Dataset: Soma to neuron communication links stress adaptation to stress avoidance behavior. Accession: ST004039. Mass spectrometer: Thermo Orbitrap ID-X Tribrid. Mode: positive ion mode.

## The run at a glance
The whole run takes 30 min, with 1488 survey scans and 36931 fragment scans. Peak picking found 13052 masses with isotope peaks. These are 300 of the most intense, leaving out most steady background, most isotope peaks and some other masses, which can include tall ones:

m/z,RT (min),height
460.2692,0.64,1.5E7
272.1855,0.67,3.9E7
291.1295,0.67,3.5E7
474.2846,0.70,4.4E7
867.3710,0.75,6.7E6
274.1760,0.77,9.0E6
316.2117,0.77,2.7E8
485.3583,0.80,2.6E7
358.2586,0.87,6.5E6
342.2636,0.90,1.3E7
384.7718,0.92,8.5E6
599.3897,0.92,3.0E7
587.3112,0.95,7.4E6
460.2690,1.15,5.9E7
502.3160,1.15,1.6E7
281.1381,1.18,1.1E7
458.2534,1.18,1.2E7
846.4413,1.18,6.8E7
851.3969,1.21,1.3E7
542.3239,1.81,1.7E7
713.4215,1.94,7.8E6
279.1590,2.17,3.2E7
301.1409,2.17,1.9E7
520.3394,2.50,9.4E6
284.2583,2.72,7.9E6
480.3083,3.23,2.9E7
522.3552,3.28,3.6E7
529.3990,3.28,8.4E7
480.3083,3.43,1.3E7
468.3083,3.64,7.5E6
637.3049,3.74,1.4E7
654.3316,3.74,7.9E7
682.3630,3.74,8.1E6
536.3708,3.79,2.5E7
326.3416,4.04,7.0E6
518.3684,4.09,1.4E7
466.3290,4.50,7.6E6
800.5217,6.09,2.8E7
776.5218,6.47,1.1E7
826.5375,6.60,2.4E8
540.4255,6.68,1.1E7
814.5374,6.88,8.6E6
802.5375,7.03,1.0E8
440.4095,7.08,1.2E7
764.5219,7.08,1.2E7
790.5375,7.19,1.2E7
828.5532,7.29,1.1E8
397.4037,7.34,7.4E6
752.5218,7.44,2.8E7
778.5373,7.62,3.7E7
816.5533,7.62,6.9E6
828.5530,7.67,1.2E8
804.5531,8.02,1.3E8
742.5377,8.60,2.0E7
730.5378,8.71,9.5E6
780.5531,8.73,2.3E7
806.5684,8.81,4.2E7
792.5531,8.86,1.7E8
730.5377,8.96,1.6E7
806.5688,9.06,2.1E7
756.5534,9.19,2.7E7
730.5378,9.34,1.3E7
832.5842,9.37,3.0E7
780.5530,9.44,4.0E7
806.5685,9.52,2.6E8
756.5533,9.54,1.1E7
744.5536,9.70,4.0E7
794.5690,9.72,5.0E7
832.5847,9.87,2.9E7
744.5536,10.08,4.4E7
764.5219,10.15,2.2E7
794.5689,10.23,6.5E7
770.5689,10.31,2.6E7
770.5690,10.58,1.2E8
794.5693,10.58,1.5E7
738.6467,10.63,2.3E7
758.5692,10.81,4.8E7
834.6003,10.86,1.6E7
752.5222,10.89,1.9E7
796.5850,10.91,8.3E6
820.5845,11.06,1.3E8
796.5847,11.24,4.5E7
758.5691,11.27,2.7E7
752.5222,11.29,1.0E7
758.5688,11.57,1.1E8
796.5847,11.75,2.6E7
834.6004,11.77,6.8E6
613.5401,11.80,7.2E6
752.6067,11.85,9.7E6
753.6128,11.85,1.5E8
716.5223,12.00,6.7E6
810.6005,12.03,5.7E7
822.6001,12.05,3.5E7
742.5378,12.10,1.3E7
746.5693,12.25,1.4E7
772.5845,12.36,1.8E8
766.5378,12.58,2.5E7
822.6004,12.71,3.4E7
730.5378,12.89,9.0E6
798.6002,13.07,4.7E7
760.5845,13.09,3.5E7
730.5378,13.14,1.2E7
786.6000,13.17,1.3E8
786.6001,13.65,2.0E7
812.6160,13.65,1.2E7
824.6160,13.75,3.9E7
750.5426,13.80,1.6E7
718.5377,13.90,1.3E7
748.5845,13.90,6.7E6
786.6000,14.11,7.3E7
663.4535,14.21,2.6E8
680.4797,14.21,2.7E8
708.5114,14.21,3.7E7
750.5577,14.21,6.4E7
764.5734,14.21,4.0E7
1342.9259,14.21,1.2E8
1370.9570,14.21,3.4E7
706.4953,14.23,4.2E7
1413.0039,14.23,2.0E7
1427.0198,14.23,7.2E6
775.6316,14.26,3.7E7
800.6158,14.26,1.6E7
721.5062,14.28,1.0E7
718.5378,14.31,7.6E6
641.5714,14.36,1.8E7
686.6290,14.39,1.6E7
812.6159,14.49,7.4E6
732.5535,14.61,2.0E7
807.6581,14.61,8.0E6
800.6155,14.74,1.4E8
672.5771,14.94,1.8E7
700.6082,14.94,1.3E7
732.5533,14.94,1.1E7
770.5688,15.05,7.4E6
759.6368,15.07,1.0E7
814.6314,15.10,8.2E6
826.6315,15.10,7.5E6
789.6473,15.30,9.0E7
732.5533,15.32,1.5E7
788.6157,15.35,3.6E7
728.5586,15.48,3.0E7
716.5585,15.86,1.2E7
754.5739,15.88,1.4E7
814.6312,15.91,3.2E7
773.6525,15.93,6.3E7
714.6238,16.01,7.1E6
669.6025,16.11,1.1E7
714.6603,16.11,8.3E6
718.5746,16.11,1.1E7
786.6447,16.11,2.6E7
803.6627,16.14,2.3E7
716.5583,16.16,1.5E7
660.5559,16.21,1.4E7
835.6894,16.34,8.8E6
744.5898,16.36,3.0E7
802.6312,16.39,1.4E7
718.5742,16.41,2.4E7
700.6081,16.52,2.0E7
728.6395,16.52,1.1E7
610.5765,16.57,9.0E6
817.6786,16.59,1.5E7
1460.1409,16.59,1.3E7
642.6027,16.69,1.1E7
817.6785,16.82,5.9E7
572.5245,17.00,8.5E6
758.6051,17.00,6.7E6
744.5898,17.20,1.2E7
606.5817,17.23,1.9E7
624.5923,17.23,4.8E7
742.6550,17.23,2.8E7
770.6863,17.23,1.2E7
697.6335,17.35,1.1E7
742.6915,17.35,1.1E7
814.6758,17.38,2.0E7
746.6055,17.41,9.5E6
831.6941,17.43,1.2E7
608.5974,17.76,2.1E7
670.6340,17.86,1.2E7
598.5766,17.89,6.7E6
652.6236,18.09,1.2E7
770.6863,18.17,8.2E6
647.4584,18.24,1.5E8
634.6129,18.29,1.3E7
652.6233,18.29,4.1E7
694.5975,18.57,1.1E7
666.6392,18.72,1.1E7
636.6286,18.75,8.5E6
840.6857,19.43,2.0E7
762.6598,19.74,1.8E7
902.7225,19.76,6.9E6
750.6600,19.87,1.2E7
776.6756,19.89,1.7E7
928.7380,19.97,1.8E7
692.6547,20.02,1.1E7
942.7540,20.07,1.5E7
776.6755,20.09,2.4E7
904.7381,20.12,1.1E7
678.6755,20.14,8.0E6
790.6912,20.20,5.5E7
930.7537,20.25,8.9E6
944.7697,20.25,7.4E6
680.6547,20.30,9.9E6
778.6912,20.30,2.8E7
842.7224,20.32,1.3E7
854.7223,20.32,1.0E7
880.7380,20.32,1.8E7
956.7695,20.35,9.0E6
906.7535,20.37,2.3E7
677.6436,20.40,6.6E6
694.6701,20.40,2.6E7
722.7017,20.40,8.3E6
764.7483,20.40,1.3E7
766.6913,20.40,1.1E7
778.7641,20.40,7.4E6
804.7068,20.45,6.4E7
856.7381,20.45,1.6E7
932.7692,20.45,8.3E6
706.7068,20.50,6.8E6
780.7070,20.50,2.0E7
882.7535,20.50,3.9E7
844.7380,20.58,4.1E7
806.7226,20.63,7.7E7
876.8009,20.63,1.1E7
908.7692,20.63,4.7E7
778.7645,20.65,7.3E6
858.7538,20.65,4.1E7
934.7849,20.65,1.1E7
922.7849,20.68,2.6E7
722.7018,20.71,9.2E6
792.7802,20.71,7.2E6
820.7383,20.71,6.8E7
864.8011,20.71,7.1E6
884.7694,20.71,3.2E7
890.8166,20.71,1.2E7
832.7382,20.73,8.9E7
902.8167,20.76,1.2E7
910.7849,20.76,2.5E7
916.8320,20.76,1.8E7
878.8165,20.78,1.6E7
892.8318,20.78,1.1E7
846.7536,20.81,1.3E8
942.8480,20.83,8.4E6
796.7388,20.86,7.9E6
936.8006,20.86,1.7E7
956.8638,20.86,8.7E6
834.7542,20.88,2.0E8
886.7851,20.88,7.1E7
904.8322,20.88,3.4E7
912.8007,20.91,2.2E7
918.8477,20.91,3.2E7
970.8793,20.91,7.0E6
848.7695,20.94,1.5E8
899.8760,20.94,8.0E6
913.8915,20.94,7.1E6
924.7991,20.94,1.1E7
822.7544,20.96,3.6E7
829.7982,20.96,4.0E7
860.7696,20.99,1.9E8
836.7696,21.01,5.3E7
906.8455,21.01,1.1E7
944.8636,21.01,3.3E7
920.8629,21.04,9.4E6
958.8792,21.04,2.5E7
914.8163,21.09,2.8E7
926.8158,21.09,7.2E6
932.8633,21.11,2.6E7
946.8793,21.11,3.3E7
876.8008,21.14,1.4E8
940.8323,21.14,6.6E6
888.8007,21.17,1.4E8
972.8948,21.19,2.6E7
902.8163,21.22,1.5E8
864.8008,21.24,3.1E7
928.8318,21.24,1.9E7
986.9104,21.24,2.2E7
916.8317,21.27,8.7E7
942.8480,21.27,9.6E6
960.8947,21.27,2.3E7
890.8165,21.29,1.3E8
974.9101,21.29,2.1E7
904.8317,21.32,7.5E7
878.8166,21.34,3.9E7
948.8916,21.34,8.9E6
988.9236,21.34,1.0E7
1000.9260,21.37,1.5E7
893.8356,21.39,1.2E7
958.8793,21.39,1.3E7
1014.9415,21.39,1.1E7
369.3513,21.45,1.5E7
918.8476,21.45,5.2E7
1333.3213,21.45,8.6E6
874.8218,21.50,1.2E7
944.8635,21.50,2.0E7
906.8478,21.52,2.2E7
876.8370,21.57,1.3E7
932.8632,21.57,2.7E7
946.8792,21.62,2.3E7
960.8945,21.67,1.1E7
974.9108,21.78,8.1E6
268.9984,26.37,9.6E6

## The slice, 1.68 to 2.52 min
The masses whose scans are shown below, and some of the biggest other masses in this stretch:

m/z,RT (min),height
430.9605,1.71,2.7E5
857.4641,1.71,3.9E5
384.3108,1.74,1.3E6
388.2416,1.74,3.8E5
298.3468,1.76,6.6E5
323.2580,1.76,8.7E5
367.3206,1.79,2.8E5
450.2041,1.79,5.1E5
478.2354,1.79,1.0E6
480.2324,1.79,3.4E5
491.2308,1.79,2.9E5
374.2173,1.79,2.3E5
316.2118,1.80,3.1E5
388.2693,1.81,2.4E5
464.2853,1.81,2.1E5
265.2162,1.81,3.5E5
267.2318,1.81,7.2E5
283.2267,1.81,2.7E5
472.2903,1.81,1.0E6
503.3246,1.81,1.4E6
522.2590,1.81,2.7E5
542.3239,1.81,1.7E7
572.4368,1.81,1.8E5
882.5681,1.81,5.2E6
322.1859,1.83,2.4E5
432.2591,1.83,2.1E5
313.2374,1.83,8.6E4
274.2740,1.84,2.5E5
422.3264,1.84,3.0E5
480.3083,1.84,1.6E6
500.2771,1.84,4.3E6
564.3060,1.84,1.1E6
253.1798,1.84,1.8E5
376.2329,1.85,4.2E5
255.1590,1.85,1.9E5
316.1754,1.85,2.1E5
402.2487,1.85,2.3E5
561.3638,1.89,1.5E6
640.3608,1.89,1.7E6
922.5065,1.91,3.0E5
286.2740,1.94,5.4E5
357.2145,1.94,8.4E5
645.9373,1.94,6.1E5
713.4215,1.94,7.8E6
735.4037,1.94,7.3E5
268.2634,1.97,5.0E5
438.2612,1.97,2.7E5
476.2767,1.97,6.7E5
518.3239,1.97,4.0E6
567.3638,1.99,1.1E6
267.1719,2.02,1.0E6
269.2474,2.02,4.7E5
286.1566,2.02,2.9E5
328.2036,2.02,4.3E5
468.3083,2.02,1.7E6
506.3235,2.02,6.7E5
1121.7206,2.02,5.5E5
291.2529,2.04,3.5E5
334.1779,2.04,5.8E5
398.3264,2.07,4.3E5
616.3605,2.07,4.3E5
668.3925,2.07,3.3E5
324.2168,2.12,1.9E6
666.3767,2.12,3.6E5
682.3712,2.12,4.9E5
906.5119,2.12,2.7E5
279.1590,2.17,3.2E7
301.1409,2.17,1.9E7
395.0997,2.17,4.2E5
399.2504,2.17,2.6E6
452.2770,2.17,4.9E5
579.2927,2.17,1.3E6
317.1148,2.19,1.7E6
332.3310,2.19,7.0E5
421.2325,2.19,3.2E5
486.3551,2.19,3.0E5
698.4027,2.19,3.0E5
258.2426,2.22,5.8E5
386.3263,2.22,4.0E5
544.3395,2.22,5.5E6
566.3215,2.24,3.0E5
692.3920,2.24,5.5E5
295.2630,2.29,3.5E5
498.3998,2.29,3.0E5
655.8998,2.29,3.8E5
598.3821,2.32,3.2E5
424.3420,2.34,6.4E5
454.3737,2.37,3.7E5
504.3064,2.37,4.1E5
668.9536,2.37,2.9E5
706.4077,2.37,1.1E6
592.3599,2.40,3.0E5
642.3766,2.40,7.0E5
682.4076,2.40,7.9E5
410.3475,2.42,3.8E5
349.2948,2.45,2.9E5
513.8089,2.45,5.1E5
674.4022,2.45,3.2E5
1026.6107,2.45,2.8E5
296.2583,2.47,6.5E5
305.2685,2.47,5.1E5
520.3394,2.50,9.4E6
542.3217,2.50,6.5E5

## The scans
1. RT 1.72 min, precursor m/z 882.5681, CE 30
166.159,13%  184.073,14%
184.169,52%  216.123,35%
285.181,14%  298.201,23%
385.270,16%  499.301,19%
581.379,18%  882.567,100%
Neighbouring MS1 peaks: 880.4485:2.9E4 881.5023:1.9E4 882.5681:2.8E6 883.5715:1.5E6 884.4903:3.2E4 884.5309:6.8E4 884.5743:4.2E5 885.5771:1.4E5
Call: Fragments with one fitting formula: 166.159 C11H20N+.

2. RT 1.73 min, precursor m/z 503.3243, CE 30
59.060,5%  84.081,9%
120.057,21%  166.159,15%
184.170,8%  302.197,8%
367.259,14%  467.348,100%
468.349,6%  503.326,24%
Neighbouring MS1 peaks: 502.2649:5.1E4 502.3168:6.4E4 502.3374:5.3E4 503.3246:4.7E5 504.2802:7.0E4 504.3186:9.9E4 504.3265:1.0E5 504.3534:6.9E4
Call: Mass differences fit HCl to 467.348. Fragments with one fitting formula: 84.081 C5H10N+. Tentative formulas, best first: C26H48ClN2O5+ 0.11.

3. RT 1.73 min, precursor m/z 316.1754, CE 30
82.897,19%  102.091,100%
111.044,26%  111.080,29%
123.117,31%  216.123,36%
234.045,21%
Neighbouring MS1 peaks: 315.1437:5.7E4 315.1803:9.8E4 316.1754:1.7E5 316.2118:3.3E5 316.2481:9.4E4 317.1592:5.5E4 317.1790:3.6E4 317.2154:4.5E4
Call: Best ion formula, uncertain: C15H26NO6+. (p = 0.81) The spectrum may be mixed.

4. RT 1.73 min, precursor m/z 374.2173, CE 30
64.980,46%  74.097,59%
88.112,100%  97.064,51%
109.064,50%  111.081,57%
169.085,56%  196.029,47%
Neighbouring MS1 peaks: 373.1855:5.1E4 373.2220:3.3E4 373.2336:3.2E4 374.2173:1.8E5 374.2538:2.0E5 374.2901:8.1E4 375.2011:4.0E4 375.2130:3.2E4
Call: Best ion formula, uncertain: C18H32NO7+. This scan alone may not settle the call. (p = 0.84) The spectrum may be mixed.

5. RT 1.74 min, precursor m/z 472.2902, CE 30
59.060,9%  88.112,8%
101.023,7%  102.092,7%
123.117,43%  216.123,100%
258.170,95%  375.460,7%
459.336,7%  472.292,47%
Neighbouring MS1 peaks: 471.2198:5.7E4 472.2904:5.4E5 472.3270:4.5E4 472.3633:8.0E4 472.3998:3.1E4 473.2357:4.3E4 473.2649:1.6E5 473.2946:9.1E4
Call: Fragments with one fitting formula: 123.117 C9H15+, 101.023 C4H5O3+, 88.112 C5H14N+. Tentative formulas, best first: C24H42NO8+ 0.84.

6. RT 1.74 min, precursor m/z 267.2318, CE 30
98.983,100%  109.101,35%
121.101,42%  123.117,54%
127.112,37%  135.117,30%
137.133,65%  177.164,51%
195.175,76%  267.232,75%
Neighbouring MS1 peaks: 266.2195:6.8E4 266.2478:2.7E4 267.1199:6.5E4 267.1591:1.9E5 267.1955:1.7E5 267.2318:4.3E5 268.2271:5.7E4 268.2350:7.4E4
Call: The ion is C17H31O2+. (p = 1.00) The spectrum may be mixed.

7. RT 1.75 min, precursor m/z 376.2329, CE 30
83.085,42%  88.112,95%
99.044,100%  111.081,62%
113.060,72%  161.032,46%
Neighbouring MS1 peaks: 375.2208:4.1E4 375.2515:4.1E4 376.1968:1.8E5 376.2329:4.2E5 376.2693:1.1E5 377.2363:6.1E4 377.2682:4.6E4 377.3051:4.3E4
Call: Best ion formula, uncertain: C18H34NO7+. This scan alone may not settle the call. (p = 0.73)

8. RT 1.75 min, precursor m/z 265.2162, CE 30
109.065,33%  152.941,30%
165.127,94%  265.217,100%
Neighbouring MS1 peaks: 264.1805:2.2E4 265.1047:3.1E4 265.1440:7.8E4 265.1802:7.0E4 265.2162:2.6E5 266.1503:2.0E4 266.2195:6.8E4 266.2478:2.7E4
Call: Best ion formula, uncertain: C17H29O2+. (p = 0.85)

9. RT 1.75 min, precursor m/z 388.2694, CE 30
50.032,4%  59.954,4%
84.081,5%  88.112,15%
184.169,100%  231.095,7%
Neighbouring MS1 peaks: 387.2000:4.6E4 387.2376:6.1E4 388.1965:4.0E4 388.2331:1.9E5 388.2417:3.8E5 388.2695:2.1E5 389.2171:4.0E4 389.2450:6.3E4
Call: Best ion formula, uncertain: C20H38NO6+. This scan alone may not settle the call. (p = 0.71) The spectrum may be mixed.

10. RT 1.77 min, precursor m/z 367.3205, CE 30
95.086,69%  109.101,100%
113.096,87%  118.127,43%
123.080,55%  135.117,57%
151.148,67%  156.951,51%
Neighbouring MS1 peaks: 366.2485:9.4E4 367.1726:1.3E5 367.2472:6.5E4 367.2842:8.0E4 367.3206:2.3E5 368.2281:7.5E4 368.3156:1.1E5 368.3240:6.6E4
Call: Best ion formula, uncertain: C23H43O3+. This scan alone may not settle the call. (p = 0.81) The spectrum may be mixed.

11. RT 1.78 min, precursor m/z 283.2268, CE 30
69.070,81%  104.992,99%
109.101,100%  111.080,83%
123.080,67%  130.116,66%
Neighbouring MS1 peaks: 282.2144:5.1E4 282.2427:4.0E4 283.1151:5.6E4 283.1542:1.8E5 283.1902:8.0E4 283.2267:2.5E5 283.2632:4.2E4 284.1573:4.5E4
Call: Best ion formula, uncertain: C17H31O3+. (p = 0.61) The spectrum may be mixed.
Candidates for C17H30O3 [M+H]+, with the chance of each: 3-methylbut-2-enyl 2-(3-hydroxy-2-pentylcyclopentyl)acetate, CCCCCC1C(O)CCC1CC(=O)OCC=C(C)C (0.10); not listed (0.90)

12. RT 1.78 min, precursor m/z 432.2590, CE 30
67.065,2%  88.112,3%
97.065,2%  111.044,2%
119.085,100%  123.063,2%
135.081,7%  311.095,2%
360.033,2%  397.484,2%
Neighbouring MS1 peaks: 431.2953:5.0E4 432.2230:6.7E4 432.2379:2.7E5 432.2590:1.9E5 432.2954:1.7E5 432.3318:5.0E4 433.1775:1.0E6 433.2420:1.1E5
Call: Fragments with one fitting formula: 135.081 C9H11O+, 119.085 C9H11+. Tentative formulas, best first: C21H38NO8+ 0.89. The first would be C21H34O8 as [M+NH4]+. The spectrum may be mixed.

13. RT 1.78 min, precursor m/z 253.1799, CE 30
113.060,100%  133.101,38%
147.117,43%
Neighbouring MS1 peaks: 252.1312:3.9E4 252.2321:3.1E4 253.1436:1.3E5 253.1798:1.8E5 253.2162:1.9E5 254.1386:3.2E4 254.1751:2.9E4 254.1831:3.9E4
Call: The ion is C15H25O3+. (p = 0.99)

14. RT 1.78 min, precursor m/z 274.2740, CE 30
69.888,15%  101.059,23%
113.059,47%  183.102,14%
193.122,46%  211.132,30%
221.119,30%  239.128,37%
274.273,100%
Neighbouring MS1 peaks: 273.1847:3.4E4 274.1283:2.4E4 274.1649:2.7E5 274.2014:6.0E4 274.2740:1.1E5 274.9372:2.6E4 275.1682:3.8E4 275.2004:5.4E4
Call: Best ion formula, uncertain: C16H36NO2+. Some main peaks are unassigned, so the spectrum may be mixed. The spectrum may be mixed.

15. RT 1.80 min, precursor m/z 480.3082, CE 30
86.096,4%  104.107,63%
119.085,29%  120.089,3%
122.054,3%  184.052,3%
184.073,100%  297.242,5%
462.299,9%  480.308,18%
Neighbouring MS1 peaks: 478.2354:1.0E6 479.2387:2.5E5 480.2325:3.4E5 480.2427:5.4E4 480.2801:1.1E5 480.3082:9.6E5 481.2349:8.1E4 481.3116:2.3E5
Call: Fragments are those of a lysophosphatidylcholine. Mass fits LPC 15:1, C23H46NO7P, as [M+H]+.

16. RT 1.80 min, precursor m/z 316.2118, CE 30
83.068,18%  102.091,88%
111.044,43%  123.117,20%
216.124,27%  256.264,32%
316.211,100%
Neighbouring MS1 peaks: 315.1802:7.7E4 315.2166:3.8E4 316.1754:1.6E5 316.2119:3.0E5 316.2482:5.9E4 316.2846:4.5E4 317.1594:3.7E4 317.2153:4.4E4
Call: The ion is C16H30NO5+. This scan alone may not settle the call. (p = 0.93).
Candidates for C16H29NO5 [M+H]+, with the chance of each: COC(=O)CCC(=O)OCCN1C(C)(C)CC(O)CC1(C)C (0.15); not listed (0.85)

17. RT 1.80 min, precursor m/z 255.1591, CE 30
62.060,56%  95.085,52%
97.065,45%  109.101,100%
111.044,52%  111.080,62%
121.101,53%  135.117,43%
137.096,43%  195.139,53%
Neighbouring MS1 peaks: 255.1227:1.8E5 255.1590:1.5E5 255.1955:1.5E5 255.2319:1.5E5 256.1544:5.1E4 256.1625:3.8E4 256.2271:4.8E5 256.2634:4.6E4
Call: Mass differences fit C2H4O2 to 195.139, C6H10O4 to 109.101. Best ion formula, uncertain: C14H23O4+. (p = 0.71) The spectrum may be mixed.
Candidates for C14H22O4 [M+H]+, with the chance of each: [(2E)-4-acetyloxy-2,5,5-trimethylhepta-2,6-dienyl] acetate, C=CC(C)(C)C(C=C(C)COC(C)=O)OC(C)=O (0.13); 7-deoxybotrylactone, CC1CC2(C)OC(C)(C1)C1(C)OC(=O)C(C)C2O1 (0.08); CC(=O)OCC1C(C)C=CC(C)C1COC(C)=O (0.05); not listed (0.74)

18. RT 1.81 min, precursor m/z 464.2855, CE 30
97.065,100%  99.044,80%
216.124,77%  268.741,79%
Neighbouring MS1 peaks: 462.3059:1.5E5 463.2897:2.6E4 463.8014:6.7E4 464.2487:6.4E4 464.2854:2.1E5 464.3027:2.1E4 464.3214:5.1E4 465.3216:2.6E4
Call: Best ion formula, uncertain: C22H42NO9+. Another ion of the same compound would help confirm this. (p = 0.89)

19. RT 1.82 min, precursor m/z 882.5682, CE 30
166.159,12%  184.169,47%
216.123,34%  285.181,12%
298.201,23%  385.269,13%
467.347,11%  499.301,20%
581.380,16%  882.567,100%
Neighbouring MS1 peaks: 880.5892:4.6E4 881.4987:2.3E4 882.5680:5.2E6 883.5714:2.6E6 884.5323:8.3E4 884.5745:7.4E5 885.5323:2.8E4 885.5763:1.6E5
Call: Fragments with one fitting formula: 166.159 C11H20N+.

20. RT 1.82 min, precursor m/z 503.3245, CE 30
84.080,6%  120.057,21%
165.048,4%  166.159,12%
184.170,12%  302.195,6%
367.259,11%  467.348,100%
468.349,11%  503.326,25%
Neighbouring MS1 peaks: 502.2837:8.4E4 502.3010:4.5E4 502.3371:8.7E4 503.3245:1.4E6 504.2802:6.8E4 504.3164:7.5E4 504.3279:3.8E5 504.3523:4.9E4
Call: Mass differences fit HCl to 467.348. Fragments with one fitting formula: 166.159 C11H20N+, 84.080 C5H10N+. Tentative formulas, best first: C26H48ClN2O5+ 0.17.

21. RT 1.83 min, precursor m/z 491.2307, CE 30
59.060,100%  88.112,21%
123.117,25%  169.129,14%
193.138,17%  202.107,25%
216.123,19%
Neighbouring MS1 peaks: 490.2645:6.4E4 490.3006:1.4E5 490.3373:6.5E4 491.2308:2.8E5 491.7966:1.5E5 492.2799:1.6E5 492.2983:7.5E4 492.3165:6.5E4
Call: Fragments with one fitting formula: 123.117 C9H15+, 88.112 C5H14N+, 59.060 C2H7N2+. The spectrum may be mixed.

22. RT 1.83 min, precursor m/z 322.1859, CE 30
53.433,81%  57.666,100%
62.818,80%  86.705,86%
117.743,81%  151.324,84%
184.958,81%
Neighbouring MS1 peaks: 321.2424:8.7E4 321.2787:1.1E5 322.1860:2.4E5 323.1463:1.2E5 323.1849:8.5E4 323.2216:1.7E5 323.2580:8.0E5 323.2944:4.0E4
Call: Best ion formula, uncertain: C14H28NO7+. This scan alone may not settle the call. Some main peaks are unassigned, so the spectrum may be mixed.

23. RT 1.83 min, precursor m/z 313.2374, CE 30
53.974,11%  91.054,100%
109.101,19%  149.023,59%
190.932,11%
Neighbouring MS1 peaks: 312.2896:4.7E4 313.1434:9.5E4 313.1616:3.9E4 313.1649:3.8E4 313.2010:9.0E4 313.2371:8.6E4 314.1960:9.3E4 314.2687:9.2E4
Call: Likely formula C18H32O4 ([M+H]+, ion C18H33O4+). (p = 0.82) The spectrum may be mixed.

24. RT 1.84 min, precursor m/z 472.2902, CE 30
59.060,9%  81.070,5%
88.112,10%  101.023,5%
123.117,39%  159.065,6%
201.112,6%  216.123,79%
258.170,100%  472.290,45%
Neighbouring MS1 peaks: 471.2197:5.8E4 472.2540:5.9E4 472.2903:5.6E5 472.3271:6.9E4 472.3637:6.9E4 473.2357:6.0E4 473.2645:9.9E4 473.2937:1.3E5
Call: The ion is best explained as C24H42NO8+.

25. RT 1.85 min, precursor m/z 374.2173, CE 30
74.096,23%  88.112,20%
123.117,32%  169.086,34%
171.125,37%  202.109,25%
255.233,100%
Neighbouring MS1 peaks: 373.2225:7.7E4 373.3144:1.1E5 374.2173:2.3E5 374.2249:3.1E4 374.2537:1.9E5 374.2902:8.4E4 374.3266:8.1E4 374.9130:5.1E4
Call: Best ion formula, uncertain: C18H32NO7+. This scan alone may not settle the call. (p = 0.84) The spectrum may be mixed.

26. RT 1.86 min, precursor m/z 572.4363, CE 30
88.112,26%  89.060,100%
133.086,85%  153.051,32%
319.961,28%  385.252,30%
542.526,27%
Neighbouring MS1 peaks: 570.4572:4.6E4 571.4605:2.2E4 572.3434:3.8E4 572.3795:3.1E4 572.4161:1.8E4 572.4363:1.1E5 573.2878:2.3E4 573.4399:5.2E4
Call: Best ion formula, uncertain: C28H62NO10+. This scan alone may not settle the call. (p = 0.74)

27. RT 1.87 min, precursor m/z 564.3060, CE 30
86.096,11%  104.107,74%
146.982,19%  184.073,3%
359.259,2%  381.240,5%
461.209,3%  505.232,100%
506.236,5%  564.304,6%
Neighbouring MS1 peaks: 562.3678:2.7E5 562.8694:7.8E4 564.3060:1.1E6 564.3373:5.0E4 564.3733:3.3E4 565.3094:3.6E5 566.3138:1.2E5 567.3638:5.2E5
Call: Mass differences fit C3H9N to 505.232. Probably LPC 20:5, C28H48NO7P, as [M+Na]+. (p = 0.72)

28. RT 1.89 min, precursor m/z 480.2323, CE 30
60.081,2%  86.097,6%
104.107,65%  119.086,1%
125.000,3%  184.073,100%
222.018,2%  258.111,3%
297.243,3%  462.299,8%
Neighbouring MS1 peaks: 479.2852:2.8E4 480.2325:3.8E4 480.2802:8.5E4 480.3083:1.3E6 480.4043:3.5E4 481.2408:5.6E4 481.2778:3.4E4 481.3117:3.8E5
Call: Fragments with one fitting formula: 104.107 C5H14NO+, 86.097 C5H12N+. The spectrum may be mixed.

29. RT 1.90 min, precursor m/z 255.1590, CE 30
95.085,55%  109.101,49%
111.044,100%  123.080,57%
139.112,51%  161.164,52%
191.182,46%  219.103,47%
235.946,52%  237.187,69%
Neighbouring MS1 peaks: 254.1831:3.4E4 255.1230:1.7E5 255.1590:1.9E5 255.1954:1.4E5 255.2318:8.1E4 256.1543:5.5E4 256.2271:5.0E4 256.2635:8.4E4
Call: Mass differences fit C6H10O4 to 109.101. Best ion formula, uncertain: C14H23O4+. (p = 0.59) The spectrum may be mixed.

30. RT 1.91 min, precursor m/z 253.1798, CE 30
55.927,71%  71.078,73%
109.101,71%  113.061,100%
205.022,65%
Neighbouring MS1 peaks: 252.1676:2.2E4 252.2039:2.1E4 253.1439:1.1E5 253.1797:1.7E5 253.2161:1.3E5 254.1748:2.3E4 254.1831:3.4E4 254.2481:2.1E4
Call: The ion is C15H25O3+. This scan alone may not settle the call. Some main peaks are unassigned, so the spectrum may be mixed. The spectrum may be mixed.

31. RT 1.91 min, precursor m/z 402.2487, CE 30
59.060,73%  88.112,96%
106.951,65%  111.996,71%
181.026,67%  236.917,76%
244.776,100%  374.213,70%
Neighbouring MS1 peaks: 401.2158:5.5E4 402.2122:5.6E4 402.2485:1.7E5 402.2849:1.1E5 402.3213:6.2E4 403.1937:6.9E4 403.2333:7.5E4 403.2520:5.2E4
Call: Best ion formula, uncertain: C20H36NO7+. This scan alone may not settle the call. Some main peaks are unassigned, so the spectrum may be mixed. The spectrum may be mixed.

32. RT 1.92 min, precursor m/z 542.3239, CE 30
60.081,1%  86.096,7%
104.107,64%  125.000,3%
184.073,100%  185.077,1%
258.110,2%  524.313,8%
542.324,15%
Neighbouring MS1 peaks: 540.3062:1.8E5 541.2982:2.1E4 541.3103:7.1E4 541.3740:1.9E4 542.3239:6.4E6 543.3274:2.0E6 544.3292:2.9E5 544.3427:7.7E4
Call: Appears at about the same time as scan 27, and the two masses fit one molecule, C28H48NO7P, as [M+Na]+ there and [M+H]+ here. Lipid: LPC 20:5 (C28H48NO7P, [M+H]+).

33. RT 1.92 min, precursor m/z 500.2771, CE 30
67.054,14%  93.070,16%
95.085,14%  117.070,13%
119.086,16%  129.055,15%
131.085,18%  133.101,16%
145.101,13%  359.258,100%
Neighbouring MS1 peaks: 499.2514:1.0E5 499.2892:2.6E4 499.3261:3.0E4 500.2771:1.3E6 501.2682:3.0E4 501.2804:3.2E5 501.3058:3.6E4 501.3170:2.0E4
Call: [M+H]+ of LPE 20:5, C25H42NO7P (rule-based lipid annotation).

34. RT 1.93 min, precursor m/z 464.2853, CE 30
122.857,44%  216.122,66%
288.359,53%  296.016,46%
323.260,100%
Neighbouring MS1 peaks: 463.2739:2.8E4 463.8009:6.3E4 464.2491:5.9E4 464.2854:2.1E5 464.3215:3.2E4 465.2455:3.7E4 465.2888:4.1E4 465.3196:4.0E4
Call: Best ion formula, uncertain: C22H42NO9+. Another ion of the same compound would help confirm this.

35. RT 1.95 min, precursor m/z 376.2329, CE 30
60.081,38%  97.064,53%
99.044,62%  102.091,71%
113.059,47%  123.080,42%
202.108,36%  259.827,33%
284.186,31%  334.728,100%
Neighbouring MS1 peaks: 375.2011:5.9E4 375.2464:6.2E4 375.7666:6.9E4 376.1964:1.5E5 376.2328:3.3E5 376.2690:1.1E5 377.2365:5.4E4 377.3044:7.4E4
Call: Best ion formula, uncertain: C18H34NO7+. This scan alone may not settle the call. (p = 0.70)

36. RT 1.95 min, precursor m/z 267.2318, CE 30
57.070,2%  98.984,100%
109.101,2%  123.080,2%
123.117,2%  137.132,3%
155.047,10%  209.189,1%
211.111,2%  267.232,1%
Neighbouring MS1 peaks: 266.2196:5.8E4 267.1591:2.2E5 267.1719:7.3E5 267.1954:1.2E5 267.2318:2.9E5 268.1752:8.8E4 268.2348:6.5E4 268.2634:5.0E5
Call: The ion is C17H31O2+. This scan alone may not settle the call. Some main peaks are unassigned, so the spectrum may be mixed. The spectrum may be mixed.

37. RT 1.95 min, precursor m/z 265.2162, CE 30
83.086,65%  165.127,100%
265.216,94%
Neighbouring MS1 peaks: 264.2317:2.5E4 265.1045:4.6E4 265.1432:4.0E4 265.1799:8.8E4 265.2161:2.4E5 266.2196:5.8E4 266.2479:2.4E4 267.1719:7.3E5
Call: The ion is C17H29O2+. This scan alone may not settle the call. (p = 0.96)

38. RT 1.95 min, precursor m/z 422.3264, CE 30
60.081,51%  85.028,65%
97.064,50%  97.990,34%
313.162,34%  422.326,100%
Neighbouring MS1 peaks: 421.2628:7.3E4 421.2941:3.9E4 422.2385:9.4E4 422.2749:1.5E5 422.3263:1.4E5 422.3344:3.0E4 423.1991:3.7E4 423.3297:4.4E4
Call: Best ion formula, uncertain: C25H44NO4+. This scan alone may not settle the call. (p = 0.88) The spectrum may be mixed.

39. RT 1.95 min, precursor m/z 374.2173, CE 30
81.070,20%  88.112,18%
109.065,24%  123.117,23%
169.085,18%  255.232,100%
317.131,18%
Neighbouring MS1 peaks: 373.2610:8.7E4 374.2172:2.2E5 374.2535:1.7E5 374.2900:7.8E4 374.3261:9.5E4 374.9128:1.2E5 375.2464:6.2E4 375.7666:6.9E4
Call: Best ion formula, uncertain: C18H32NO7+. (p = 0.65) The spectrum may be mixed.

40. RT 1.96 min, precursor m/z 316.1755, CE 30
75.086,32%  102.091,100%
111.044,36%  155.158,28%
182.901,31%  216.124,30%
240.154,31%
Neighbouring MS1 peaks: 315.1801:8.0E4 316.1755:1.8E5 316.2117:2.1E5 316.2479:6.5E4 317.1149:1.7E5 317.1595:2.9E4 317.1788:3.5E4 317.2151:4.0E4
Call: The ion is C15H26NO6+. This scan alone may not settle the call. (p = 0.91) The spectrum may be mixed.

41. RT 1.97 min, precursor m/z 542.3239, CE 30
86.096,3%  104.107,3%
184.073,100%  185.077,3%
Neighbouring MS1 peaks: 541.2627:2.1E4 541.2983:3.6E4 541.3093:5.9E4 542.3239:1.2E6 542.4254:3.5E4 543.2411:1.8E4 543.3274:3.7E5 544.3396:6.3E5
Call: Comes out with scan 27, and the two masses fit one molecule, C28H48NO7P, as [M+Na]+ there and [M+H]+ here. Probably LPC 20:5, C28H48NO7P, as [M+H]+. (p = 0.76)

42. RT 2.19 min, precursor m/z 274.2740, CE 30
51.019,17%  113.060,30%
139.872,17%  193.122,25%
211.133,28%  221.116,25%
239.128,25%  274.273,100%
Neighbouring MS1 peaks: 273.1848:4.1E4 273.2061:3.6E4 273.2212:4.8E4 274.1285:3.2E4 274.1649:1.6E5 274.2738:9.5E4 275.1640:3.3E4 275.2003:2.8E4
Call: Best ion formula, uncertain: C16H36NO2+. Some main peaks are unassigned, so the spectrum may be mixed. The spectrum may be mixed.

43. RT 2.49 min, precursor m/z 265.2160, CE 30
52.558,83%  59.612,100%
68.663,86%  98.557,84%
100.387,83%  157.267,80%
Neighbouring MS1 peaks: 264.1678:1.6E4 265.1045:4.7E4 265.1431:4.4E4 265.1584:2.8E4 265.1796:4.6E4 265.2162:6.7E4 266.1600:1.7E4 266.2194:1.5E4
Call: Best ion formula, uncertain: C17H29O2+. May be an in-source fragment. Some main peaks are unassigned, so the spectrum may be mixed. The spectrum may be mixed.

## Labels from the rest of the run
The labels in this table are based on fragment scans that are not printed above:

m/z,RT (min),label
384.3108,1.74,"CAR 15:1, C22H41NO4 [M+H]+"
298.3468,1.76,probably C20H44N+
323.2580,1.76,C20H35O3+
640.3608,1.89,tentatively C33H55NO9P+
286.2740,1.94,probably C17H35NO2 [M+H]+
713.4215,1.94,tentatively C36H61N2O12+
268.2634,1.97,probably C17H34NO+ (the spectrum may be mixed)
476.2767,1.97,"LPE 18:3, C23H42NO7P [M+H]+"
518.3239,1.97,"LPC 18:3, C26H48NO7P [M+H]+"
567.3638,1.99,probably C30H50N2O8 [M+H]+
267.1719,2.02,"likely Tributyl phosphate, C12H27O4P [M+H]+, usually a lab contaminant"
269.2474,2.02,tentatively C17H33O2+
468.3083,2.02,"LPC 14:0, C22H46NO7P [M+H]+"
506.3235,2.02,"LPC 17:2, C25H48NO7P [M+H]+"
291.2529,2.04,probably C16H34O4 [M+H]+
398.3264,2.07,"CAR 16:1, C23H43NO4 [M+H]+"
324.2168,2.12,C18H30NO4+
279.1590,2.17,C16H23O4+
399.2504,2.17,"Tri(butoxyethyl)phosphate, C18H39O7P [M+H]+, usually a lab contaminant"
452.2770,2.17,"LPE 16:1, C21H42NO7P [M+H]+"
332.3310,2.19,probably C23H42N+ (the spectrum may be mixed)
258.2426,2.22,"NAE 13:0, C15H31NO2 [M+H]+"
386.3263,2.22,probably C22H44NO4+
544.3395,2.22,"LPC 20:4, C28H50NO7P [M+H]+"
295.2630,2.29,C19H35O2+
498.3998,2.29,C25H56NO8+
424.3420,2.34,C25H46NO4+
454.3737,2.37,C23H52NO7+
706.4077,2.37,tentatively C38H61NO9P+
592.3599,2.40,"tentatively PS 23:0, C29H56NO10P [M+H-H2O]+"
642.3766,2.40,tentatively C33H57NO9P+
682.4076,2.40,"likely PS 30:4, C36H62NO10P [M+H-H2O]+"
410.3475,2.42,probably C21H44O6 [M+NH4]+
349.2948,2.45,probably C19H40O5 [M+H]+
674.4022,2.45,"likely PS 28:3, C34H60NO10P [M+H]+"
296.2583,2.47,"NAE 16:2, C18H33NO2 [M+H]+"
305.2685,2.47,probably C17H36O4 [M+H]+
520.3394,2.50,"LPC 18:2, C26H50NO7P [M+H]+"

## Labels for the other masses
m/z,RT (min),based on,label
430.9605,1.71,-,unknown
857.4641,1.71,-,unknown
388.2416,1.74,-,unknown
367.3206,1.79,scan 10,tentatively C23H43O3+ (the spectrum may be mixed)
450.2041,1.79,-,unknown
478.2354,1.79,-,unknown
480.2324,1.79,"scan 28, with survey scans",probably an isotope peak of 478.2354
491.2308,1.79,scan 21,unknown
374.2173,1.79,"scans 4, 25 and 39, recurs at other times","tentatively C18H32NO7+ (the spectrum may be mixed) (perhaps background, or a peak's tail)"
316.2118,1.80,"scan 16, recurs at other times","probably C16H30NO5+ (perhaps background, or a peak's tail)"
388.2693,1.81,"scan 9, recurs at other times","tentatively C20H38NO6+ (the spectrum may be mixed) (perhaps background, or a peak's tail)"
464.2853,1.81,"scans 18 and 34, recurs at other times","tentatively C22H42NO9+ (perhaps background, or a peak's tail)"
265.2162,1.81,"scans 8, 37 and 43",tentatively C17H29O2+
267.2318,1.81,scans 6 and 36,C17H31O2+ (the spectrum may be mixed)
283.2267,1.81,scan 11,tentatively C17H31O3+ (the spectrum may be mixed)
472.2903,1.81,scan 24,C24H42NO8+
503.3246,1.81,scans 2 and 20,unknown
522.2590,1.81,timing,probably [M+Na]+ of the molecule that gives 500.2771 (LPE 20:5)
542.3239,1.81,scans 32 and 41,"LPC 20:5, C28H48NO7P [M+H]+"
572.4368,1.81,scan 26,tentatively C28H62NO10+
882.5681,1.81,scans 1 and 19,unknown
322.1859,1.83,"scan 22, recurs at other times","tentatively C14H28NO7+ (the spectrum may be mixed) (perhaps background, or a peak's tail)"
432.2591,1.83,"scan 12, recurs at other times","unknown (perhaps background, or a peak's tail)"
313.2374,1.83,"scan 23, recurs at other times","probably C18H32O4 [M+H]+ (the spectrum may be mixed) (perhaps background, or a peak's tail)"
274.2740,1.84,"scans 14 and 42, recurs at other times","tentatively C16H36NO2+ (the spectrum may be mixed) (perhaps background, or a peak's tail)"
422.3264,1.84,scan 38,tentatively C25H44NO4+ (the spectrum may be mixed)
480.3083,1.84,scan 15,"LPC 15:1, C23H46NO7P [M+H]+"
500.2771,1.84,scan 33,"LPE 20:5, C25H42NO7P [M+H]+"
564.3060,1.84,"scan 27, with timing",probably [M+Na]+ of the molecule that gives 542.3239 (LPC 20:5)
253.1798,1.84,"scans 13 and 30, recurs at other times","C15H25O3+ (perhaps background, or a peak's tail)"
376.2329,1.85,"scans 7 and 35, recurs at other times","tentatively C18H34NO7+ (perhaps background, or a peak's tail)"
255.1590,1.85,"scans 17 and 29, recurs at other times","tentatively C14H23O4+ (the spectrum may be mixed) (perhaps background, or a peak's tail)"
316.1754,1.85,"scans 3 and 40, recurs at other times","tentatively C15H26NO6+ (the spectrum may be mixed) (perhaps background, or a peak's tail)"
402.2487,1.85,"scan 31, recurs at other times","tentatively C20H36NO7+ (the spectrum may be mixed) (perhaps background, or a peak's tail)"
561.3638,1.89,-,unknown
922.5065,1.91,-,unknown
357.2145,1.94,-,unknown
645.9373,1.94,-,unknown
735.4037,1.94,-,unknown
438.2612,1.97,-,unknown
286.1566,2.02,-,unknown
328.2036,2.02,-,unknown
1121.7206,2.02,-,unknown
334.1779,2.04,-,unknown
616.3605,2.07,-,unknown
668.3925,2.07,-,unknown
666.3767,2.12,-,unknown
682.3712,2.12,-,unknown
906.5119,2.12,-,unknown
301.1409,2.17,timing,probably [M+Na]+ of the molecule that gives 279.1590 (C16H22O4)
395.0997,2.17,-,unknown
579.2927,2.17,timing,probably [2M+Na]+ of the molecule that gives 279.1590 (C16H22O4)
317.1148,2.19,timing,probably [M+K]+ of the molecule that gives 279.1590 (C16H22O4)
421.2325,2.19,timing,"probably [M+Na]+ of the molecule that gives 399.2504 (Tri(butoxyethyl)phosphate), usually a lab contaminant"
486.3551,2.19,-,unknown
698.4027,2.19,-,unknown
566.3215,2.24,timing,probably [M+Na]+ of the molecule that gives 544.3395 (LPC 20:4)
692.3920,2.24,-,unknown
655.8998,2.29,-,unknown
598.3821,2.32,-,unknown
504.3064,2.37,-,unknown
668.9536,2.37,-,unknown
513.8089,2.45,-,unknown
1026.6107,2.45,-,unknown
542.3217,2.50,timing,probably [M+Na]+ of the molecule that gives 520.3394 (LPC 18:2)

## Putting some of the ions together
- At 1.81 min, 2 masses probably come from one molecule, LPC 20:5 (C28H48NO7P): 542.3239 [M+H]+ and 564.3060 [M+Na]+.
- At 1.84 min, 2 masses probably come from one molecule, LPE 20:5 (C25H42NO7P): 500.2771 [M+H]+ and 522.2590 [M+Na]+.
- At 2.17 min, 2 masses probably come from one molecule, Tri(butoxyethyl)phosphate (C18H39O7P), usually a lab contaminant: 399.2504 [M+H]+ and 421.2325 [M+Na]+.
- At 2.17 min, 4 masses probably come from one molecule, C16H22O4: 279.1590 [M+H]+, 301.1409 [M+Na]+, 317.1148 [M+K]+ and 579.2927 [2M+Na]+.
- At 2.22 min, 2 masses probably come from one molecule, LPC 20:4 (C28H50NO7P): 544.3395 [M+H]+ and 566.3215 [M+Na]+.
- At 2.50 min, 2 masses probably come from one molecule, LPC 18:2 (C26H50NO7P): 520.3394 [M+H]+ and 542.3217 [M+Na]+.